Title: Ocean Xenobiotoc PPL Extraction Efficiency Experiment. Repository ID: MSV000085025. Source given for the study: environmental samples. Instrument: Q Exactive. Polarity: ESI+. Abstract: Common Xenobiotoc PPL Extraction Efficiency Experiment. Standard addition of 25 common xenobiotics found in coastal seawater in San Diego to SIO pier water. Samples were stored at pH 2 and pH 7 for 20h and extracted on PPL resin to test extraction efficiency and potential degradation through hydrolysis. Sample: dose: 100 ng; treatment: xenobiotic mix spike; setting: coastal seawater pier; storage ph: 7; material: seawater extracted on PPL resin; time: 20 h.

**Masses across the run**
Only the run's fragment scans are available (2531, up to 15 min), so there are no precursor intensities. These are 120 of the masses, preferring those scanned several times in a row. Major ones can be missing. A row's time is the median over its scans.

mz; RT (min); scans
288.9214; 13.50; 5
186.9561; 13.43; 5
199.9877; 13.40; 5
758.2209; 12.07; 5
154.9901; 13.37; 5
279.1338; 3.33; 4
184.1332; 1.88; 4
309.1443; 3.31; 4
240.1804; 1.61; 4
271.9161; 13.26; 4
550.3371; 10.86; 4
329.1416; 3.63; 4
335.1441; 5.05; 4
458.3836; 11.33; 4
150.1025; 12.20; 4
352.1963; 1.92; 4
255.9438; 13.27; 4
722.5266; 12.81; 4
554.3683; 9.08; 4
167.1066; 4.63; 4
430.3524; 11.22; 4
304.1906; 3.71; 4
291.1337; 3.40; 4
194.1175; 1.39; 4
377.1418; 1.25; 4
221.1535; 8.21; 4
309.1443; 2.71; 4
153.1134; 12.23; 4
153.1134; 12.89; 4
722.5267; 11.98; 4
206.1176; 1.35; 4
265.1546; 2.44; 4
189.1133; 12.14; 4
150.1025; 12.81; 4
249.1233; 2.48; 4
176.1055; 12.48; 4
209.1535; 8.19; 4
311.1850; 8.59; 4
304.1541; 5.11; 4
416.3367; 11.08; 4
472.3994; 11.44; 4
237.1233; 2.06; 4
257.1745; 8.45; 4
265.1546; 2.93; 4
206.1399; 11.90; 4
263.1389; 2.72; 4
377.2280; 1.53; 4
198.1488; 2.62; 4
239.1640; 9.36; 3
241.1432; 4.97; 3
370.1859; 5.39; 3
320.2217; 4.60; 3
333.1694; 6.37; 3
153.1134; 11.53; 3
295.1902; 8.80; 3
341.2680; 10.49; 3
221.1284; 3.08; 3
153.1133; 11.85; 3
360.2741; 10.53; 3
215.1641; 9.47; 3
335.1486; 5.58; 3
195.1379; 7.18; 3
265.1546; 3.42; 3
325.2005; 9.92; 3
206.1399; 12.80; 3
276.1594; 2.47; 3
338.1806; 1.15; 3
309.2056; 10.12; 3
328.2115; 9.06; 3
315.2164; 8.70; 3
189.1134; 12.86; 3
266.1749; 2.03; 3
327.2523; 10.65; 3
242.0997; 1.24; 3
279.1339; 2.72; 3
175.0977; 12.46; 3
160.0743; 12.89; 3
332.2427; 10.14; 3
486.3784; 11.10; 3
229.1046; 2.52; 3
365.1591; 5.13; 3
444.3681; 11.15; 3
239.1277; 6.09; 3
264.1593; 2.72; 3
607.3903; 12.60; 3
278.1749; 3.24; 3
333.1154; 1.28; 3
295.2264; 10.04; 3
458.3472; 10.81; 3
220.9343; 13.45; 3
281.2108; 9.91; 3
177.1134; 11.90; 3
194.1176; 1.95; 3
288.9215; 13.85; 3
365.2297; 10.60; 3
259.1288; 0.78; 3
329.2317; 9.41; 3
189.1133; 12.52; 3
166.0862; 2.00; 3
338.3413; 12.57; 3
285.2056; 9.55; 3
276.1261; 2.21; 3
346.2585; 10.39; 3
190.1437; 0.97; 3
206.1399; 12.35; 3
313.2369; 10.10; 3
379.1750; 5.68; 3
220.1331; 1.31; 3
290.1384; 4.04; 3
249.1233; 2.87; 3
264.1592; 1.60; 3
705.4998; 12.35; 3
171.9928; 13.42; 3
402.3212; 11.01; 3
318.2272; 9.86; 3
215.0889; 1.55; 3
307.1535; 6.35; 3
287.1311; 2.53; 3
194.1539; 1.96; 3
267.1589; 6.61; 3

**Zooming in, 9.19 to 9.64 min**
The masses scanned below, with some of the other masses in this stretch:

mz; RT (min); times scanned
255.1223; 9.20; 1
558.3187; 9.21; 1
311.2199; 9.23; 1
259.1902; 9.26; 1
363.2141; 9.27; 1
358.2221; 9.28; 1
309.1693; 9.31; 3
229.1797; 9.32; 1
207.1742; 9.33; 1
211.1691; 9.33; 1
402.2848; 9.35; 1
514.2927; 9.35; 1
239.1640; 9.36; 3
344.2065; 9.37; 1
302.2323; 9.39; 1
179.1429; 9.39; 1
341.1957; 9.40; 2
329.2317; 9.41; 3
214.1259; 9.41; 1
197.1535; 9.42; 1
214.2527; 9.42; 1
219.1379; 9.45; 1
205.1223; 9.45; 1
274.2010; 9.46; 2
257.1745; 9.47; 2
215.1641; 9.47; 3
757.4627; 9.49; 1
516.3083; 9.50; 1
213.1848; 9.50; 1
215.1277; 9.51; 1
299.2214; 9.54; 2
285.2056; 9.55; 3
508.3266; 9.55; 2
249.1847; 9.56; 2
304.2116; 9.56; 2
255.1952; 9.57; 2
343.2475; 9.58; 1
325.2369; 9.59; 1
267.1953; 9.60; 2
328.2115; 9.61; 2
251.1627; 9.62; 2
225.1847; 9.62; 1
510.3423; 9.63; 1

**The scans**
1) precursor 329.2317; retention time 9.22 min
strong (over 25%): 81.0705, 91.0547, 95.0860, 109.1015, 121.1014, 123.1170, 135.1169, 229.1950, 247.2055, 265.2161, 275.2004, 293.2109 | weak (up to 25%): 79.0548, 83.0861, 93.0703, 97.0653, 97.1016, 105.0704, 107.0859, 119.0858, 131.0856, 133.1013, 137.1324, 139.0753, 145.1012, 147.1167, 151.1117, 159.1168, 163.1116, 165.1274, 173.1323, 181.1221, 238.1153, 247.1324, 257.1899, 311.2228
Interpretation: The ion is C18H33O5+.
Fragment ions: 311.2228 = C18H31O4+ loss of H2O; 293.2109 = C18H29O3+ loss of 2 H2O; 275.2004 = C18H27O2+ loss of 3 H2O; 265.2161 = C17H29O2+ loss of CH2O2 + H2O; 257.1899 = C18H25O+; 247.2055 = C17H27O+; 229.1950 = C17H25+; 181.1221 = C11H17O2+; 173.1323 = C13H17+; 165.1274 = C11H17O+; 163.1116 = C11H15O+; 159.1168 = C12H15+; 151.1117 = C10H15O+; 147.1167 = C11H15+; 145.1012 = C11H13+; 139.0753 = C8H11O2+; 137.1324 = C10H17+; 135.1169 = C10H15+; 131.0856 = C10H11+; 123.1170 = C9H15+; 119.0858 = C9H11+; 109.1015 = C8H13+; 107.0859 = C8H11+; 105.0704 = C8H9+; 97.1016 = C7H13+; 97.0653 = C6H9O+; 95.0860 = C7H11+; 93.0703 = C7H9+; 91.0547 = C7H7+; 83.0861 = C6H11+; 81.0705 = C6H9+; 79.0548 = C6H7+

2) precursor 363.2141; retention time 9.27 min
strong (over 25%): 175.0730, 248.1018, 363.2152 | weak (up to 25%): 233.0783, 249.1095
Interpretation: The ion is C19H32NaO5+. Another ion of the same compound would help confirm this.
Fragment ions: 363.2152 = C19H32NaO5+ precursor; 249.1095 = C12H18NaO4+; 248.1018 = C12H17NaO4+•; 233.0783 = C11H14NaO4+; 175.0730 = C9H12NaO2+

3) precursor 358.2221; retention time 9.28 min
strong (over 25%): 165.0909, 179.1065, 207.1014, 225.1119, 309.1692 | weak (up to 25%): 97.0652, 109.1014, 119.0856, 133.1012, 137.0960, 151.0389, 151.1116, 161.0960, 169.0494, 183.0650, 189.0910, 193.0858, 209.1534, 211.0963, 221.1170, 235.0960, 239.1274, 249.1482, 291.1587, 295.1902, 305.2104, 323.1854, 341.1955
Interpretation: Ion C18H32NO6+, likely [M+NH4]+ of C18H28O6; structure open.
Fragment ions: 323.1854 = C18H27O5+ loss of H2O + NH3; 295.1902 = C17H27O4+ loss of CH5NO2; 249.1482 = C15H21O3+; 239.1274 = C13H19O4+; 225.1119 = C12H17O4+; 211.0963 = C11H15O4+; 209.1534 = C13H21O2+; 193.0858 = C11H13O3+; 183.0650 = C9H11O4+; 179.1065 = C11H15O2+; 165.0909 = C10H13O2+; 151.0389 = C8H7O3+; 137.0960 = C9H13O+; 119.0856 = C9H11+; 109.1014 = C8H13+

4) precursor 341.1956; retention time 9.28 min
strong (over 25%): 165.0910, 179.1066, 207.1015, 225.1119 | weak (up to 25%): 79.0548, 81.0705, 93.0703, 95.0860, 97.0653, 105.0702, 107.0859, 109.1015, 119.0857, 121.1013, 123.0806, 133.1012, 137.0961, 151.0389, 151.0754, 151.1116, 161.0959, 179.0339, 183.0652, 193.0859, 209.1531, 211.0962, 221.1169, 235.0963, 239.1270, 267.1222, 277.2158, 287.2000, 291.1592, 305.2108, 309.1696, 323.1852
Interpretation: Ion C18H29O6+, likely [M+H]+ of C18H28O6; structure open.
Fragment ions: 323.1852 = C18H27O5+ loss of H2O; 309.1696 = C17H25O5+ loss of CH4O; 291.1592 = C17H23O4+; 225.1119 = C12H17O4+; 221.1169 = C13H17O3+; 211.0962 = C11H15O4+; 207.1015 = C12H15O3+; 193.0859 = C11H13O3+; 183.0652 = C9H11O4+; 179.1066 = C11H15O2+; 179.0339 = C9H7O4+; 165.0910 = C10H13O2+; 161.0959 = C11H13O+; 151.1116 = C10H15O+; 151.0754 = C9H11O2+; 151.0389 = C8H7O3+; 137.0961 = C9H13O+; 123.0806 = C8H11O+; 119.0857 = C9H11+; 109.1015 = C8H13+; 107.0859 = C8H11+; 105.0702 = C8H9+; 97.0653 = C6H9O+; 95.0860 = C7H11+; 93.0703 = C7H9+; 81.0705 = C6H9+; 79.0548 = C6H7+

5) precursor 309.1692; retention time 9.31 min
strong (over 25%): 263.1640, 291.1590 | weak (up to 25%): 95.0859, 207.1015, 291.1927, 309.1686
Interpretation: Ion C17H25O5+, likely [M+H]+ of C17H24O5; structure open.
Fragment ions: 309.1686 = C17H25O5+ precursor; 291.1590 = C17H23O4+ loss of H2O; 263.1640 = C16H23O3+ loss of CH2O2; 207.1015 = C12H15O3+

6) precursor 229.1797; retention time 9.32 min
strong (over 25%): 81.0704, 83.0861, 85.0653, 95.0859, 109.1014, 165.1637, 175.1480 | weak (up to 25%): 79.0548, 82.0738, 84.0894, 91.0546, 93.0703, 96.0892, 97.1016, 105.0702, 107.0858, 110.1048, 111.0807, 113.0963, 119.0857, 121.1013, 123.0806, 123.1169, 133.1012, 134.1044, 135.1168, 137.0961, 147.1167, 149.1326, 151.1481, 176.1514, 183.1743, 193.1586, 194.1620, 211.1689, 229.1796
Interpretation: Level 3: related to the [M+H-H2O]+ ion of Brassylic acid, O=C(O)CCCCCCCCCCCC(=O)O, with +H2 (+2.0157 Da). Ion formula C13H25O3+. Most simply two more hydrogens (a reduced form), position undetermined. The link is tentative.
Fragment ions: 229.1796 = C13H25O3+ precursor; 211.1689 = C13H23O2+ loss of H2O; 193.1586 = C13H21O+ loss of 2 H2O; 183.1743 = C12H23O+ loss of CH2O2; 175.1480 = C13H19+ loss of 3 H2O; 165.1637 = C12H21+ loss of CH2O2 + H2O; 151.1481 = C11H19+ loss of C2H6O3; 149.1326 = C11H17+; 147.1167 = C11H15+; 135.1168 = C10H15+; 123.1169 = C9H15+; 119.0857 = C9H11+; 113.0963 = C7H13O+; 111.0807 = C7H11O+; 109.1014 = C8H13+; 107.0858 = C8H11+; 105.0702 = C8H9+; 97.1016 = C7H13+; 95.0859 = C7H11+; 93.0703 = C7H9+; 91.0546 = C7H7+; 85.0653 = C5H9O+; 83.0861 = C6H11+; 81.0704 = C6H9+; 79.0548 = C6H7+

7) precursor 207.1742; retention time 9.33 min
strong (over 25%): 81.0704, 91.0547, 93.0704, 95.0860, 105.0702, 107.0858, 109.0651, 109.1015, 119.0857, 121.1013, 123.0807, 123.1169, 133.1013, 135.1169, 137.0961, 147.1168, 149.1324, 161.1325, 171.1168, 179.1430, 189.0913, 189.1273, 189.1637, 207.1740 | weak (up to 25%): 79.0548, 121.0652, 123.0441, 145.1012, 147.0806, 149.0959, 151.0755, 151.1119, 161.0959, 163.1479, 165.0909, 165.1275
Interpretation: The ion is C14H23O+.
Fragment ions: 207.1740 = C14H23O+ precursor; 189.1637 = C14H21+ loss of H2O; 179.1430 = C12H19O+ loss of C2H4; 165.1275 = C11H17O+ loss of C3H6; 163.1479 = C12H19+ loss of C2H4O; 161.1325 = C12H17+ loss of C2H6O; 151.1119 = C10H15O+ loss of C4H8; 149.1324 = C11H17+ loss of C3H6O; 149.0959 = C10H13O+ loss of C4H10; 147.1168 = C11H15+ loss of C3H8O; 145.1012 = C11H13+; 137.0961 = C9H13O+ loss of C5H10; 135.1169 = C10H15+ loss of C4H8O; 123.1169 = C9H15+ loss of C5H8O; 123.0807 = C8H11O+ loss of C6H12; 121.0652 = C8H9O+ loss of C6H14; 119.0857 = C9H11+ loss of C5H12O; 109.1015 = C8H13+ loss of C6H10O; 109.0651 = C7H9O+ loss of C7H14; 107.0858 = C8H11+; 105.0702 = C8H9+; 95.0860 = C7H11+; 93.0704 = C7H9+; 91.0547 = C7H7+; 81.0704 = C6H9+; 79.0548 = C6H7+

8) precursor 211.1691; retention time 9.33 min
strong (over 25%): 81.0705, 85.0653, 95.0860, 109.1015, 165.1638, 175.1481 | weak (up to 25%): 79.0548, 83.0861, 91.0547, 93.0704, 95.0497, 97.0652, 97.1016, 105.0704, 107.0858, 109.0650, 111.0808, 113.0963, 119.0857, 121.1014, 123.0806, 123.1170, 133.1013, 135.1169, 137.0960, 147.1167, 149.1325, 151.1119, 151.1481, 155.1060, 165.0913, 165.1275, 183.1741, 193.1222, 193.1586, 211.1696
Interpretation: The ion is C13H23O2+.
Fragment ions: 211.1696 = C13H23O2+ precursor; 193.1586 = C13H21O+ loss of H2O; 183.1741 = C12H23O+ loss of CO; 175.1481 = C13H19+ loss of 2 H2O; 165.1638 = C12H21+ loss of CH2O2; 165.1275 = C11H17O+ loss of C2H6O; 151.1481 = C11H19+ loss of C2H4O2; 151.1119 = C10H15O+ loss of C3H8O; 149.1325 = C11H17+ loss of C2H6O2; 147.1167 = C11H15+; 137.0960 = C9H13O+ loss of C4H10O; 135.1169 = C10H15+ loss of C3H8O2; 123.1170 = C9H15+ loss of C4H8O2; 123.0806 = C8H11O+ loss of C5H12O; 113.0963 = C7H13O+ loss of C6H10O; 111.0808 = C7H11O+; 109.1015 = C8H13+; 109.0650 = C7H9O+; 107.0858 = C8H11+; 105.0704 = C8H9+; 97.1016 = C7H13+; 97.0652 = C6H9O+; 95.0860 = C7H11+; 95.0497 = C6H7O+; 93.0704 = C7H9+; 91.0547 = C7H7+; 85.0653 = C5H9O+; 83.0861 = C6H11+; 81.0705 = C6H9+; 79.0548 = C6H7+

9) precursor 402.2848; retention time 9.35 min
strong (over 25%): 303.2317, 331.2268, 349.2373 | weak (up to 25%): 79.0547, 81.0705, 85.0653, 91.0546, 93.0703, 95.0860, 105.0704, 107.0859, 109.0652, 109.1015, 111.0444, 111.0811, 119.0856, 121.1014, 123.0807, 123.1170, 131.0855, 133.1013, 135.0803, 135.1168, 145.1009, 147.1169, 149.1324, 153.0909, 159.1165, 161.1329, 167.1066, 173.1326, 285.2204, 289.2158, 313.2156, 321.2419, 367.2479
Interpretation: Ion C21H40NO6+, likely [M+NH4]+ of C21H36O6; structure open.
Fragment ions: 367.2479 = C21H35O5+ loss of H2O + NH3; 349.2373 = C21H33O4+ loss of 2 H2O + NH3; 331.2268 = C21H31O3+; 303.2317 = C20H31O2+; 173.1326 = C13H17+; 167.1066 = C10H15O2+; 161.1329 = C12H17+; 159.1165 = C12H15+; 153.0909 = C9H13O2+; 149.1324 = C11H17+; 147.1169 = C11H15+; 145.1009 = C11H13+; 135.1168 = C10H15+; 135.0803 = C9H11O+; 131.0855 = C10H11+; 123.1170 = C9H15+; 123.0807 = C8H11O+; 119.0856 = C9H11+; 111.0811 = C7H11O+; 111.0444 = C6H7O2+; 109.1015 = C8H13+; 109.0652 = C7H9O+; 107.0859 = C8H11+; 105.0704 = C8H9+; 95.0860 = C7H11+; 93.0703 = C7H9+; 91.0546 = C7H7+; 85.0653 = C5H9O+; 81.0705 = C6H9+; 79.0547 = C6H7+

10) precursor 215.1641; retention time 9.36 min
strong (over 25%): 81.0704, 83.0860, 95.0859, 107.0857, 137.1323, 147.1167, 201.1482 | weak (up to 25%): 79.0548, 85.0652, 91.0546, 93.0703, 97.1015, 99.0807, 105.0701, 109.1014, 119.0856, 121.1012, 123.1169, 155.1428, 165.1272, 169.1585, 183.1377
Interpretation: Ion C12H23O3+, likely [M+H]+ of C12H22O3; structure open.
Fragment ions: 201.1482 = C11H21O3+ loss of CH2; 183.1377 = C11H19O2+ loss of CH4O; 169.1585 = C11H21O+ loss of CH2O2; 165.1272 = C11H17O+; 155.1428 = C10H19O+ loss of C2H4O2; 147.1167 = C11H15+; 137.1323 = C10H17+ loss of C2H6O3; 123.1169 = C9H15+ loss of C3H8O3; 119.0856 = C9H11+; 109.1014 = C8H13+; 107.0857 = C8H11+; 105.0701 = C8H9+; 97.1015 = C7H13+; 95.0859 = C7H11+; 91.0546 = C7H7+; 85.0652 = C5H9O+; 83.0860 = C6H11+; 81.0704 = C6H9+; 79.0548 = C6H7+

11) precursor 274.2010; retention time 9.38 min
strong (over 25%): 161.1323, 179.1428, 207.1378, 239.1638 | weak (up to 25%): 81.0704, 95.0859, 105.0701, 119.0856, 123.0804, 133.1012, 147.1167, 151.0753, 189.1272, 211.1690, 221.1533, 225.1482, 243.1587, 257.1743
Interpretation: Ion C14H28NO4+, likely [M+NH4]+ of C14H24O4; structure open.
Fragment ions: 239.1638 = C14H23O3+ loss of H2O + NH3; 225.1482 = C13H21O3+; 211.1690 = C13H23O2+ loss of CH5NO2; 207.1378 = C13H19O2+; 189.1272 = C13H17O+; 179.1428 = C12H19O+; 161.1323 = C12H17+; 147.1167 = C11H15+; 119.0856 = C9H11+; 105.0701 = C8H9+; 95.0859 = C7H11+

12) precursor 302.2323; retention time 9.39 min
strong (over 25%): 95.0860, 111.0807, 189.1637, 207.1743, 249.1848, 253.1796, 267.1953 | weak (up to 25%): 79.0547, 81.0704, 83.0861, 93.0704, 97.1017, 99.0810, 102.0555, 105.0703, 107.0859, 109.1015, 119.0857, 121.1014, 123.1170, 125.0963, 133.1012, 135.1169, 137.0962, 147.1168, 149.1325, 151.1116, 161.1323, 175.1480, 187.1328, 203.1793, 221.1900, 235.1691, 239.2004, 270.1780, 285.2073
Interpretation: Ion C16H32NO4+, likely [M+NH4]+ of C16H28O4; structure open.
Fragment ions: 285.2073 = C16H29O4+ loss of NH3; 267.1953 = C16H27O3+ loss of H2O + NH3; 253.1796 = C15H25O3+; 249.1848 = C16H25O2+ loss of 2 H2O + NH3; 239.2004 = C15H27O2+ loss of CH5NO2; 235.1691 = C15H23O2+; 221.1900 = C15H25O+; 207.1743 = C14H23O+; 203.1793 = C15H23+; 189.1637 = C14H21+; 187.1328 = C10H19O3+; 175.1480 = C13H19+; 161.1323 = C12H17+; 151.1116 = C10H15O+; 149.1325 = C11H17+; 147.1168 = C11H15+; 137.0962 = C9H13O+; 135.1169 = C10H15+; 125.0963 = C8H13O+; 123.1170 = C9H15+; 119.0857 = C9H11+; 111.0807 = C7H11O+; 109.1015 = C8H13+; 107.0859 = C8H11+; 105.0703 = C8H9+; 99.0810 = C6H11O+; 97.1017 = C7H13+; 95.0860 = C7H11+; 93.0704 = C7H9+; 83.0861 = C6H11+; 81.0704 = C6H9+; 79.0547 = C6H7+

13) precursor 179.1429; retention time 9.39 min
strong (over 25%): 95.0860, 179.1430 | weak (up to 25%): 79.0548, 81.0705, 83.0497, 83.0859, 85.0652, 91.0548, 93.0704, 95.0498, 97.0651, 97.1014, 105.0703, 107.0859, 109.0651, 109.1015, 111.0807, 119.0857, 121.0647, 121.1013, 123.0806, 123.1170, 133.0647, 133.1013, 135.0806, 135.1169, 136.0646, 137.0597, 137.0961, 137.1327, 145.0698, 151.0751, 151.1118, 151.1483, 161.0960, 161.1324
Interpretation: The ion is C12H19O+.
Fragment ions: 179.1430 = C12H19O+ precursor; 161.1324 = C12H17+ loss of H2O; 151.1483 = C11H19+ loss of CO; 151.1118 = C10H15O+ loss of C2H4; 137.1327 = C10H17+ loss of C2H2O; 137.0961 = C9H13O+ loss of C3H6; 135.1169 = C10H15+ loss of C2H4O; 135.0806 = C9H11O+ loss of C3H8; 123.1170 = C9H15+ loss of C3H4O; 123.0806 = C8H11O+ loss of C4H8; 119.0857 = C9H11+ loss of C3H8O; 111.0807 = C7H11O+ loss of C5H8; 109.1015 = C8H13+ loss of C4H6O; 109.0651 = C7H9O+ loss of C5H10; 107.0859 = C8H11+ loss of C4H8O; 105.0703 = C8H9+ loss of C4H10O; 97.0651 = C6H9O+ loss of C6H10; 95.0860 = C7H11+ loss of C5H8O; 95.0498 = C6H7O+ loss of C6H12; 93.0704 = C7H9+ loss of C5H10O; 91.0548 = C7H7+ loss of C5H12O; 83.0859 = C6H11+ loss of C6H8O; 83.0497 = C5H7O+ loss of C7H12; 81.0705 = C6H9+ loss of C6H10O; 79.0548 = C6H7+

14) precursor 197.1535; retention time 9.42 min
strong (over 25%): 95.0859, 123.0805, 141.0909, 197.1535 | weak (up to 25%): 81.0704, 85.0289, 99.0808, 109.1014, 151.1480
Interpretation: The ion is C12H21O2+.
Fragment ions: 197.1535 = C12H21O2+ precursor; 151.1480 = C11H19+ loss of CH2O2; 141.0909 = C8H13O2+ loss of C4H8; 123.0805 = C8H11O+ loss of C4H10O; 99.0808 = C6H11O+ loss of C6H10O; 95.0859 = C7H11+; 85.0289 = C4H5O2+; 81.0704 = C6H9+

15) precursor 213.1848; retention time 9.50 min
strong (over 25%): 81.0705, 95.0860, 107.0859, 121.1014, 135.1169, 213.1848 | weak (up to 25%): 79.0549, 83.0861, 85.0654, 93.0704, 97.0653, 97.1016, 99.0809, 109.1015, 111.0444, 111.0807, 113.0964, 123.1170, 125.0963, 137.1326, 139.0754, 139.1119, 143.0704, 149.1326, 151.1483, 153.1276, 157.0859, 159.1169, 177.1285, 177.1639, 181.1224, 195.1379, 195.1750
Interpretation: Ion C13H25O2+, likely [M+H]+ of C13H24O2; structure open.
Fragment ions: 213.1848 = C13H25O2+ precursor; 177.1639 = C13H21+ loss of 2 H2O; 149.1326 = C11H17+; 139.1119 = C9H15O+ loss of C4H10O; 137.1326 = C10H17+ loss of C3H8O2; 135.1169 = C10H15+; 125.0963 = C8H13O+ loss of C5H12O; 123.1170 = C9H15+ loss of C4H10O2; 113.0964 = C7H13O+; 111.0807 = C7H11O+; 109.1015 = C8H13+; 107.0859 = C8H11+; 99.0809 = C6H11O+; 97.1016 = C7H13+; 97.0653 = C6H9O+; 95.0860 = C7H11+; 93.0704 = C7H9+; 85.0654 = C5H9O+; 83.0861 = C6H11+; 81.0705 = C6H9+; 79.0549 = C6H7+

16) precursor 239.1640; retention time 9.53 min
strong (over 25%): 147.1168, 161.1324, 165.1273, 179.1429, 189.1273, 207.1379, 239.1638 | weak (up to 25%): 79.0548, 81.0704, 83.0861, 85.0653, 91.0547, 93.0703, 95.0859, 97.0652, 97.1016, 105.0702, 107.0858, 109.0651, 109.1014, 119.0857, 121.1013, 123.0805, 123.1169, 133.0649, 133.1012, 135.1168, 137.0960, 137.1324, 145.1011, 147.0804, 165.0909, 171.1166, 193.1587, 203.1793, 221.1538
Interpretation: The ion is C14H23O3+.
Fragment ions: 239.1638 = C14H23O3+ precursor; 221.1538 = C14H21O2+ loss of H2O; 207.1379 = C13H19O2+ loss of CH4O; 193.1587 = C13H21O+ loss of CH2O2; 189.1273 = C13H17O+; 179.1429 = C12H19O+ loss of C2H4O2; 171.1166 = C13H15+; 165.1273 = C11H17O+ loss of C3H6O2; 165.0909 = C10H13O2+ loss of C4H10O; 161.1324 = C12H17+ loss of C2H6O3; 147.1168 = C11H15+ loss of C3H8O3; 145.1011 = C11H13+; 137.1324 = C10H17+; 137.0960 = C9H13O+; 135.1168 = C10H15+; 123.1169 = C9H15+; 123.0805 = C8H11O+; 119.0857 = C9H11+; 109.1014 = C8H13+; 109.0651 = C7H9O+; 107.0858 = C8H11+; 105.0702 = C8H9+; 97.1016 = C7H13+; 95.0859 = C7H11+; 93.0703 = C7H9+; 91.0547 = C7H7+; 85.0653 = C5H9O+; 83.0861 = C6H11+; 81.0704 = C6H9+; 79.0548 = C6H7+

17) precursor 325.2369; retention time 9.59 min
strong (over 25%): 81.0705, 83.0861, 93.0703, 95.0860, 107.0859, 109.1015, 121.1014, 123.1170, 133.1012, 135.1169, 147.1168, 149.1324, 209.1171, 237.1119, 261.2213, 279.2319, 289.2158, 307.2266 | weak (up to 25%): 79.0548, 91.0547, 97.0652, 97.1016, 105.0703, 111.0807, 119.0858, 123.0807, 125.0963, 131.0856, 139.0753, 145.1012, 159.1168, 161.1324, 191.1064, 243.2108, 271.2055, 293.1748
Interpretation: The ion is C19H33O4+.
Fragment ions: 307.2266 = C19H31O3+ loss of H2O; 279.2319 = C18H31O2+ loss of CH2O2; 271.2055 = C19H27O+ loss of 3 H2O; 261.2213 = C18H29O+ loss of CH2O2 + H2O; 243.2108 = C18H27+; 209.1171 = C12H17O3+; 161.1324 = C12H17+; 159.1168 = C12H15+; 149.1324 = C11H17+; 147.1168 = C11H15+; 145.1012 = C11H13+; 139.0753 = C8H11O2+; 135.1169 = C10H15+; 131.0856 = C10H11+; 125.0963 = C8H13O+; 123.1170 = C9H15+; 123.0807 = C8H11O+; 119.0858 = C9H11+; 111.0807 = C7H11O+; 109.1015 = C8H13+; 107.0859 = C8H11+; 105.0703 = C8H9+; 97.1016 = C7H13+; 97.0652 = C6H9O+; 95.0860 = C7H11+; 93.0703 = C7H9+; 91.0547 = C7H7+; 83.0861 = C6H11+; 81.0705 = C6H9+; 79.0548 = C6H7+

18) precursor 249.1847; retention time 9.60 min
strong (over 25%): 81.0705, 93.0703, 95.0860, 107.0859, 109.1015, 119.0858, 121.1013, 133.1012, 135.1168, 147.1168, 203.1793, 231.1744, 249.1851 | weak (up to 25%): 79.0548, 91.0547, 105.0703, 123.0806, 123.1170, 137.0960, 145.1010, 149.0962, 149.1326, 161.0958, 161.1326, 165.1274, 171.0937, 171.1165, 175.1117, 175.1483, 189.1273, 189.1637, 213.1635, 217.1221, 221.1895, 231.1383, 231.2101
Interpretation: The ion is C16H25O2+.
Fragment ions: 249.1851 = C16H25O2+ precursor; 231.1744 = C16H23O+ loss of H2O; 213.1635 = C16H21+ loss of 2 H2O; 203.1793 = C15H23+ loss of CH2O2; 189.1637 = C14H21+ loss of C2H4O2; 189.1273 = C13H17O+ loss of C3H8O; 175.1483 = C13H19+ loss of C3H6O2; 175.1117 = C12H15O+ loss of C4H10O; 171.1165 = C13H15+; 165.1274 = C11H17O+ loss of C5H8O; 161.1326 = C12H17+ loss of C4H8O2; 161.0958 = C11H13O+ loss of C5H12O; 149.1326 = C11H17+; 149.0962 = C10H13O+; 147.1168 = C11H15+; 145.1010 = C11H13+; 137.0960 = C9H13O+; 135.1168 = C10H15+; 123.1170 = C9H15+; 123.0806 = C8H11O+; 119.0858 = C9H11+; 109.1015 = C8H13+; 107.0859 = C8H11+; 105.0703 = C8H9+; 95.0860 = C7H11+; 93.0703 = C7H9+; 91.0547 = C7H7+; 81.0705 = C6H9+; 79.0548 = C6H7+

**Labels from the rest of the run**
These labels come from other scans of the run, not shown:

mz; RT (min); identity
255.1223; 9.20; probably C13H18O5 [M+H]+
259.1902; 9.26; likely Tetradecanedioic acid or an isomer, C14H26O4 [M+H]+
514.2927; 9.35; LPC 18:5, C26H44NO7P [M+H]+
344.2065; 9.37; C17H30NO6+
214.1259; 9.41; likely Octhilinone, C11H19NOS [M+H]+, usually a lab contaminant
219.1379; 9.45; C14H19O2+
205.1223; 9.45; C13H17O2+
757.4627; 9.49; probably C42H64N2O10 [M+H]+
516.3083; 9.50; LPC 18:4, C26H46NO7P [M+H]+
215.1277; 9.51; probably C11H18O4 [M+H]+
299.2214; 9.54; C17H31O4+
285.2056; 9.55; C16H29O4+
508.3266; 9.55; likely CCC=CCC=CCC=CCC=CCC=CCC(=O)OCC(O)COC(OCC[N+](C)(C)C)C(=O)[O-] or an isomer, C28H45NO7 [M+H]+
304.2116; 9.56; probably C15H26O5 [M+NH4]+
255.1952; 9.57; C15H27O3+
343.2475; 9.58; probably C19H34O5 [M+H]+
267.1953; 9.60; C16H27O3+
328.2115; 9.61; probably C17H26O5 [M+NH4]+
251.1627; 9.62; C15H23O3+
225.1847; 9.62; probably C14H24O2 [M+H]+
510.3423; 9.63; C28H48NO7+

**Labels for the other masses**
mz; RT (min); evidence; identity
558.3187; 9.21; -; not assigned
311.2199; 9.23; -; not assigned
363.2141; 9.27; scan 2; probably C19H32NaO5+
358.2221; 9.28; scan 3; probably C18H28O6 [M+NH4]+
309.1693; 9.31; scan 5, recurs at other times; probably C17H24O5 [M+H]+ (perhaps background, or a peak's tail)
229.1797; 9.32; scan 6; C13H25O3+
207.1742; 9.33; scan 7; C14H23O+
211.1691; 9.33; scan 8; C13H23O2+
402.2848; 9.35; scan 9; probably C21H36O6 [M+NH4]+
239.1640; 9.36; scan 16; C14H23O3+
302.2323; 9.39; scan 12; probably C16H28O4 [M+NH4]+
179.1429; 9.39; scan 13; C12H19O+
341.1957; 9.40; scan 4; probably C18H28O6 [M+H]+
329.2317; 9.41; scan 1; C18H33O5+
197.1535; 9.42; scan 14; C12H21O2+
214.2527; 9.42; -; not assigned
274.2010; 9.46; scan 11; probably C14H24O4 [M+NH4]+
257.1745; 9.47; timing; probably [M+H]+ of the molecule that gives 274.2010 (C14H24O4)
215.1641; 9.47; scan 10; probably C12H22O3 [M+H]+
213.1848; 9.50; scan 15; probably C13H24O2 [M+H]+
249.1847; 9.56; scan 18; C16H25O2+
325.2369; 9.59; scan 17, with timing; probably [M+H-H2O]+ of the molecule that gives 343.2475 (C19H34O5)

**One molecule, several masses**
- At 9.46 min, 2 masses probably come from one molecule, C14H24O4: 274.2010 [M+NH4]+ and 257.1745 [M+H]+.
- At 9.58 min, 2 masses probably come from one molecule, C19H34O5: 343.2475 [M+H]+ and 325.2369 [M+H-H2O]+.